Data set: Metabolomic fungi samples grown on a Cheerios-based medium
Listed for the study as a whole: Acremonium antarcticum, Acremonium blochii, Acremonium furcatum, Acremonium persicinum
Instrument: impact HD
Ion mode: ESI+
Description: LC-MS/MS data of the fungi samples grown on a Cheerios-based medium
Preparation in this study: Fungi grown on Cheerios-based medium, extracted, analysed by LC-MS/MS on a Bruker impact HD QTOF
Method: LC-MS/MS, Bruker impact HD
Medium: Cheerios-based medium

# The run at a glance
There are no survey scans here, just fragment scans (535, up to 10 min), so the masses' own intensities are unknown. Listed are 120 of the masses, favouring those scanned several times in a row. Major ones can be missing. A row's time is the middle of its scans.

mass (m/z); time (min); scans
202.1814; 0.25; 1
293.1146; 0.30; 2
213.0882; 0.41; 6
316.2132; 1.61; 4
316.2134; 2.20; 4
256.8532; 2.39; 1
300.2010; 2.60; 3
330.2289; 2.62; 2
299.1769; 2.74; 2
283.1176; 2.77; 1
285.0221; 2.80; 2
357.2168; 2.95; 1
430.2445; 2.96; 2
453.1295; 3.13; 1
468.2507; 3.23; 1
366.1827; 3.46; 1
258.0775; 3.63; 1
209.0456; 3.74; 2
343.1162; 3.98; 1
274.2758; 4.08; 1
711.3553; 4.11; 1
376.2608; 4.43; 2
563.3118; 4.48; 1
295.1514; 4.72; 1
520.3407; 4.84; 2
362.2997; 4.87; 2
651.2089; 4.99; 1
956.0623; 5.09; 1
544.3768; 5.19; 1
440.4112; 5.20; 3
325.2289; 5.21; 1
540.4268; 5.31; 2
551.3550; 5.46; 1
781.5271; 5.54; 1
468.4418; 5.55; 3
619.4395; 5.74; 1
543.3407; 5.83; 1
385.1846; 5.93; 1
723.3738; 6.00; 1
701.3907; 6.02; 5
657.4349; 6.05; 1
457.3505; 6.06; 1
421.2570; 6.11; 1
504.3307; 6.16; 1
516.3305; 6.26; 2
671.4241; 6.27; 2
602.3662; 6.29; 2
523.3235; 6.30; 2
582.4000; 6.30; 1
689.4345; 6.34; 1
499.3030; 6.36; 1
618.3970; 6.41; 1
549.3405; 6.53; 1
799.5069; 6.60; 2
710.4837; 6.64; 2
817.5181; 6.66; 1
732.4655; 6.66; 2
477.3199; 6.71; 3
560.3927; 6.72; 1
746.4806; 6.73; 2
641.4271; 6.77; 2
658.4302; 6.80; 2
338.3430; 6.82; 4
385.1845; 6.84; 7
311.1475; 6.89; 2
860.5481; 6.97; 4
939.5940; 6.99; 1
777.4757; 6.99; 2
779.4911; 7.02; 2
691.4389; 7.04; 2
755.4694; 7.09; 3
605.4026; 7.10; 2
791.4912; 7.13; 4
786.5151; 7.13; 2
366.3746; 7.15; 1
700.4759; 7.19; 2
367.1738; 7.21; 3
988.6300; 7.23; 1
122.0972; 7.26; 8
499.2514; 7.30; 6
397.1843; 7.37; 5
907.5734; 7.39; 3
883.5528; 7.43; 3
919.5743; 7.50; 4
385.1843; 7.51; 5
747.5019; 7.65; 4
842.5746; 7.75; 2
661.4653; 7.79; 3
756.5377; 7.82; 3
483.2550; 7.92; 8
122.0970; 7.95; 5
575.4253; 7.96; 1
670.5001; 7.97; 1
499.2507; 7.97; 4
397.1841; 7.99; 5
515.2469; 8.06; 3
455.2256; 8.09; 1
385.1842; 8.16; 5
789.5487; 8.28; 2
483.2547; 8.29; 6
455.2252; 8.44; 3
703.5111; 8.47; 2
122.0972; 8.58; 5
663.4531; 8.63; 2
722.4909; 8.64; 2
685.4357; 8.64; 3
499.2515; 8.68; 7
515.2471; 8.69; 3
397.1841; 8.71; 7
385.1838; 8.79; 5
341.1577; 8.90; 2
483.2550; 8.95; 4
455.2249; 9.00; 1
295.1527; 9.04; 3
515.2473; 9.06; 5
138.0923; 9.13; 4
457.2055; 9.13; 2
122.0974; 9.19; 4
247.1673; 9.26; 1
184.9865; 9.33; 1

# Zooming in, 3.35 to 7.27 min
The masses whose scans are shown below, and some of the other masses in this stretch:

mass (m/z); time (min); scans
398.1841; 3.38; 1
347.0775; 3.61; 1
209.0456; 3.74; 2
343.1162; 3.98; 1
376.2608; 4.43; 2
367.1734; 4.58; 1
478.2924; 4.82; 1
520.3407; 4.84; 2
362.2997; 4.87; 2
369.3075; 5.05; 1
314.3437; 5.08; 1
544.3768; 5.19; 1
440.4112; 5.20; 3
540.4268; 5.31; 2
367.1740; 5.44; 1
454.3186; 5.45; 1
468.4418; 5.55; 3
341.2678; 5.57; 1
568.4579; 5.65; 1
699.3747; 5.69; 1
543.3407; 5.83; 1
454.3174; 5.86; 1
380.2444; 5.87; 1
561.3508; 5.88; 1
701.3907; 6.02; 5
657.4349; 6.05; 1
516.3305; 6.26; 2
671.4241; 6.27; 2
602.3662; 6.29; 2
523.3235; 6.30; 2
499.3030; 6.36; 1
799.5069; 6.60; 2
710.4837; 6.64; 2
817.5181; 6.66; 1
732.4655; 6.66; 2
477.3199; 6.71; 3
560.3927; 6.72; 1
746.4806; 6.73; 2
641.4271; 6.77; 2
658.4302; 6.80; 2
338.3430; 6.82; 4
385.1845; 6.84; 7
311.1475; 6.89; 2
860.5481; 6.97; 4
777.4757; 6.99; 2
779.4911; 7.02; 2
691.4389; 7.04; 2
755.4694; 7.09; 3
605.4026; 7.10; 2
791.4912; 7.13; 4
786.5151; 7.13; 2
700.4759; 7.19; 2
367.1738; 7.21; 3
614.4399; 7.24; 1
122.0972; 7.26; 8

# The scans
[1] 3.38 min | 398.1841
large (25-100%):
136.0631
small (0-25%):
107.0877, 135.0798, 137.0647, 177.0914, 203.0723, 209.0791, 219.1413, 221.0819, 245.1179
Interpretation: C20H24N5O4+; most likely C20H23N5O4 as [M+H]+. No structure assigned. This scan alone may not settle the call.
Peaks:
245.1179 C15H17O3+
203.0723 C12H11O3+
177.0914 C11H13O2+
136.0631 C5H6N5+

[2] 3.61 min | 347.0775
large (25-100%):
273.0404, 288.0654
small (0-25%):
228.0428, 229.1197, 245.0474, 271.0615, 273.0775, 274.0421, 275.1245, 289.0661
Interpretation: Ion formula probably C17H15O8+.
Peaks:
273.0775 C15H13O5+ loss of C2H2O3
273.0404 C14H9O6+ loss of C3H6O2
271.0615 C15H11O5+ loss of C2H4O3
245.0474 C13H9O5+

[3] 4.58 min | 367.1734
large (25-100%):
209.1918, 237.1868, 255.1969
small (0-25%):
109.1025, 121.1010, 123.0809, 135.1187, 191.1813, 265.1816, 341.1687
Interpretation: Low-mass fragments fit 135.1187 C10H15+, 109.1025 C8H13+. Tentative formulas, best first: C17H28NaO7+ 0.15.

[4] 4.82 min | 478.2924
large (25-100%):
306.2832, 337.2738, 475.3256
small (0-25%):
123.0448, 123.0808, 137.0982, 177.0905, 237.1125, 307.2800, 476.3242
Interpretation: Ion formula probably C23H45NO7P+. Likely class: Glycerophospholipids.
Peaks:
337.2738 C21H37O3+
306.2832 C20H36NO+
177.0905 C11H13O2+
137.0982 C9H13O+
123.0808 C8H11O+

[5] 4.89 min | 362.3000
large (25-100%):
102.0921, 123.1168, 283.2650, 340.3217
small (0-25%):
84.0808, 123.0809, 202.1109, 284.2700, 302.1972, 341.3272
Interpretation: Low-mass fragments fit 84.0808 C5H10N+.

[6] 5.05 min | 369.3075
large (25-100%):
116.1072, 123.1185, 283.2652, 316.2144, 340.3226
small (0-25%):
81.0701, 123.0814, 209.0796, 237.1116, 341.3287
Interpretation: Low-mass fragments fit 123.1185 C9H15+.

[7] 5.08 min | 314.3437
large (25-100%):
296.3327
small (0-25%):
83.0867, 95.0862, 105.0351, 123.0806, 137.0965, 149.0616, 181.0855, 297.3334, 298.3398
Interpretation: C20H44NO+; most likely C20H43NO as [M+H]+. No structure assigned.
Peaks:
296.3327 C20H42N+ loss of H2O
95.0862 C7H11+
83.0867 C6H11+
Ranked candidates for C20H43NO [M+H]+:
22% Paecilaminol, CCC(C)CC(C)CCCCCCCCCCC(O)C(C)N
78% not listed

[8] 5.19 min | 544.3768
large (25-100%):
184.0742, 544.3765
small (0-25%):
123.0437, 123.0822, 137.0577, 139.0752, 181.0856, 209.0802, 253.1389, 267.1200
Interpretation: Ion formula probably C29H55NO6P+.
Peaks:
544.3765 precursor
184.0742 C5H15NO4P+
181.0856 C10H13O3+
139.0752 C8H11O2+
123.0822 C8H11O+

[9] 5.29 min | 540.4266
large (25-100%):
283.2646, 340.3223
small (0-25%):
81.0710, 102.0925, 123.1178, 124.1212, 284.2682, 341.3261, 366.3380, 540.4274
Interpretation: C31H58NO6+; most likely C31H57NO6 as [M+H]+. No structure assigned. Likely class: Fatty Acyls.
Peaks:
540.4274 precursor
366.3380 C23H44NO2+
340.3223 C21H42NO2+
283.2646 C18H35O2+
123.1178 C9H15+
102.0925 C5H12NO+
Ranked candidates for C31H57NO6 [M+H]+:
23% CCCCCCCCCCCCCCCC(=O)OCCN1C(C)(C)CC(OC(=O)CCC(=O)O)CC1(C)C (in silico)
77% not listed

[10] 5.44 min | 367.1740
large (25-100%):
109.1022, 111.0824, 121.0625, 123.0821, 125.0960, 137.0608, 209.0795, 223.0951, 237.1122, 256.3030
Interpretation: Low-mass fragments fit 123.0821 C8H11O+, 111.0824 C7H11O+, 109.1022 C8H13+.

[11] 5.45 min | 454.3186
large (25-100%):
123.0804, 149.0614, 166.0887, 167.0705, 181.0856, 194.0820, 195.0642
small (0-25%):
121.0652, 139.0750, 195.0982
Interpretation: Ion formula probably C25H44NO6+. This ion alone may not settle the call.
Peaks:
194.0820 C10H12NO3+
181.0856 C10H13O3+
167.0705 C9H11O3+
166.0887 C9H12NO2+
149.0614 C9H9O2+
139.0750 C8H11O2+
123.0804 C8H11O+
121.0652 C8H9O+

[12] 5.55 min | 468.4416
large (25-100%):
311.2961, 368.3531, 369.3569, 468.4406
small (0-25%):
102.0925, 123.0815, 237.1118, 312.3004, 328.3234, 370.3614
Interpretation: [M+H]+ of C29H57NO3; a weak lead is CCCCCCCCCCCCCCCCCC(=O)OCCN1C(C)(C)CC(O)CC1(C)C or something close to it. Likely class: Fatty Acyls.
Peaks:
468.4406 precursor
368.3531 C23H46NO2+
328.3234 C20H42NO2+
311.2961 C20H39O2+
123.0815 C8H11O+
102.0925 C5H12NO+

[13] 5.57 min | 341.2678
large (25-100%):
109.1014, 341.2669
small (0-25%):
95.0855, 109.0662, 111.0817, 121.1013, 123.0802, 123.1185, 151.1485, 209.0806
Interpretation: Low-mass fragments fit 123.1185 C9H15+.

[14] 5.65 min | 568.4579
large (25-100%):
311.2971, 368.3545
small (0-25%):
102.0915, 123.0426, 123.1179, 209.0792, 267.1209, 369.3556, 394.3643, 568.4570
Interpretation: C33H62NO6+; most likely C33H61NO6 as [M+H]+. No structure assigned.
Peaks:
568.4570 precursor
368.3545 C23H46NO2+
311.2971 C20H39O2+
123.1179 C9H15+
102.0915 C5H12NO+
Ranked candidates for C33H61NO6 [M+H]+:
21% CCCCCCCCCCCCCCCCCC(=O)OCCN1C(C)(C)CC(OC(=O)CCC(=O)O)CC1(C)C (in silico)
79% not listed

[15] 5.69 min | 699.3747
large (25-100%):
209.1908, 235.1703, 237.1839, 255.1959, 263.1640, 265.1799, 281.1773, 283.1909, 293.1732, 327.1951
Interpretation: Tentative formulas, best first: C41H49F2N4O4+ 0.43; C38H50F3N4O5+ 0.39.

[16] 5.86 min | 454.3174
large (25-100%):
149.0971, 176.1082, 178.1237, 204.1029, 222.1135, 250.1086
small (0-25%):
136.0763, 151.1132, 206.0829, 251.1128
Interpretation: Ion formula probably C25H44NO6+. This ion alone may not settle the call.
Peaks:
222.1135 C12H16NO3+
206.0829 C11H12NO3+
204.1029 C12H14NO2+
178.1237 C11H16NO+
176.1082 C11H14NO+
151.1132 C10H15O+
149.0971 C10H13O+
136.0763 C8H10NO+

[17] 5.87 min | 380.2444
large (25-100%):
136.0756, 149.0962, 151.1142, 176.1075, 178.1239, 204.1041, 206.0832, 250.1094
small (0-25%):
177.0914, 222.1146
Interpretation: C21H34NO5+; most likely C21H33NO5 as [M+H]+. No structure assigned.
Peaks:
250.1094 C13H16NO4+
222.1146 C12H16NO3+
206.0832 C11H12NO3+
204.1041 C12H14NO2+
178.1239 C11H16NO+
177.0914 C11H13O2+
176.1075 C11H14NO+
149.0962 C10H13O+
136.0756 C8H10NO+

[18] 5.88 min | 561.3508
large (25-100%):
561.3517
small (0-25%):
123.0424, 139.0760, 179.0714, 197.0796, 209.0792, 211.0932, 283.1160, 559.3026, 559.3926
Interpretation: Unassigned.

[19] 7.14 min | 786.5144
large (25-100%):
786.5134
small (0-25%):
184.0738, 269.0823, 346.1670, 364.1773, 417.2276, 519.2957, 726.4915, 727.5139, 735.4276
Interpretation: Losses from the precursor: C2H4O2 to 726.4915.

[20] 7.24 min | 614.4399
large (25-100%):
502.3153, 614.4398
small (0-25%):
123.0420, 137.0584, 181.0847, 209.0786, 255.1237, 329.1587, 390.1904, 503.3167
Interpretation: Tentative formulas, best first: C32H60N3O8+ 0.11.

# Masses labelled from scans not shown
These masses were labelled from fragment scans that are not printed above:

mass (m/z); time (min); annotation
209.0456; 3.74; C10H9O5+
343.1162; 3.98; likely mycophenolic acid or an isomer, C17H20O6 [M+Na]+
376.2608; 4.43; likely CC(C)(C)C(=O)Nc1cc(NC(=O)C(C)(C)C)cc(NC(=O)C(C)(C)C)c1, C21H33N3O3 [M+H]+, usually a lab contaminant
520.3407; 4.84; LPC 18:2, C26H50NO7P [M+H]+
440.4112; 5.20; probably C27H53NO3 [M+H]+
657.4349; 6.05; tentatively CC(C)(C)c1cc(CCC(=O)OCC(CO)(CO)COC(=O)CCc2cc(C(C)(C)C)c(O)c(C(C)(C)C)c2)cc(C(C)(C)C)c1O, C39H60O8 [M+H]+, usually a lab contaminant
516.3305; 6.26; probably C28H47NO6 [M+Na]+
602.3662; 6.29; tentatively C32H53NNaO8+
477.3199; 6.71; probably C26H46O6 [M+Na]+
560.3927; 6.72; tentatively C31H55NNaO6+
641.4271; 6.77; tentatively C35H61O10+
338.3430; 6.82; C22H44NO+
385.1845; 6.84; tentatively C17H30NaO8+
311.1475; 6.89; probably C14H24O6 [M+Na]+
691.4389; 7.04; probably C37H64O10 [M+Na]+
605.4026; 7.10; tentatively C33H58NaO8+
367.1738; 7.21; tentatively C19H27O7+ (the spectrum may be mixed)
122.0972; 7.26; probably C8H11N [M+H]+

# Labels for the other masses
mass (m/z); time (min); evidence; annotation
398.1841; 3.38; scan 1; probably C20H23N5O4 [M+H]+
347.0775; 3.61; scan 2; tentatively C17H15O8+
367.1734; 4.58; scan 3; unlabelled
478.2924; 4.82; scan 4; tentatively C23H45NO7P+
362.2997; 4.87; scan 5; unlabelled
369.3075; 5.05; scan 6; unlabelled
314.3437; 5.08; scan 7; probably C20H43NO [M+H]+
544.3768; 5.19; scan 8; tentatively C29H55NO6P+
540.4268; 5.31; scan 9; probably C31H57NO6 [M+H]+
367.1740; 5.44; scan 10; unlabelled
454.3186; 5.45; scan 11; tentatively C25H44NO6+
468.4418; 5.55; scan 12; tentatively CCCCCCCCCCCCCCCCCC(=O)OCCN1C(C)(C)CC(O)CC1(C)C or an isomer, C29H57NO3 [M+H]+, usually a lab contaminant
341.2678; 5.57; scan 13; unlabelled
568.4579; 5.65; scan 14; probably C33H61NO6 [M+H]+
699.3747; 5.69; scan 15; unlabelled
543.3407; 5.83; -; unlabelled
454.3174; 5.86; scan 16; tentatively C25H44NO6+
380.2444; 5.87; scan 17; probably C21H33NO5 [M+H]+
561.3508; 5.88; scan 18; unlabelled
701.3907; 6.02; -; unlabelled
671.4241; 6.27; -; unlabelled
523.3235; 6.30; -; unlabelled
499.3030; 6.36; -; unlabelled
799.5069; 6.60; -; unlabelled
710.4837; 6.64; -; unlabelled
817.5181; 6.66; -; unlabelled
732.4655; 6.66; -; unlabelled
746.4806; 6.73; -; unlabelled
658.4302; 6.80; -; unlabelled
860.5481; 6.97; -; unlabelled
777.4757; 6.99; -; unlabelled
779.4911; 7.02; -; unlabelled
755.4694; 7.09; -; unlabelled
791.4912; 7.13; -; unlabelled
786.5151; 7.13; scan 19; unlabelled
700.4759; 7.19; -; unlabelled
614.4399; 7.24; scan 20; unlabelled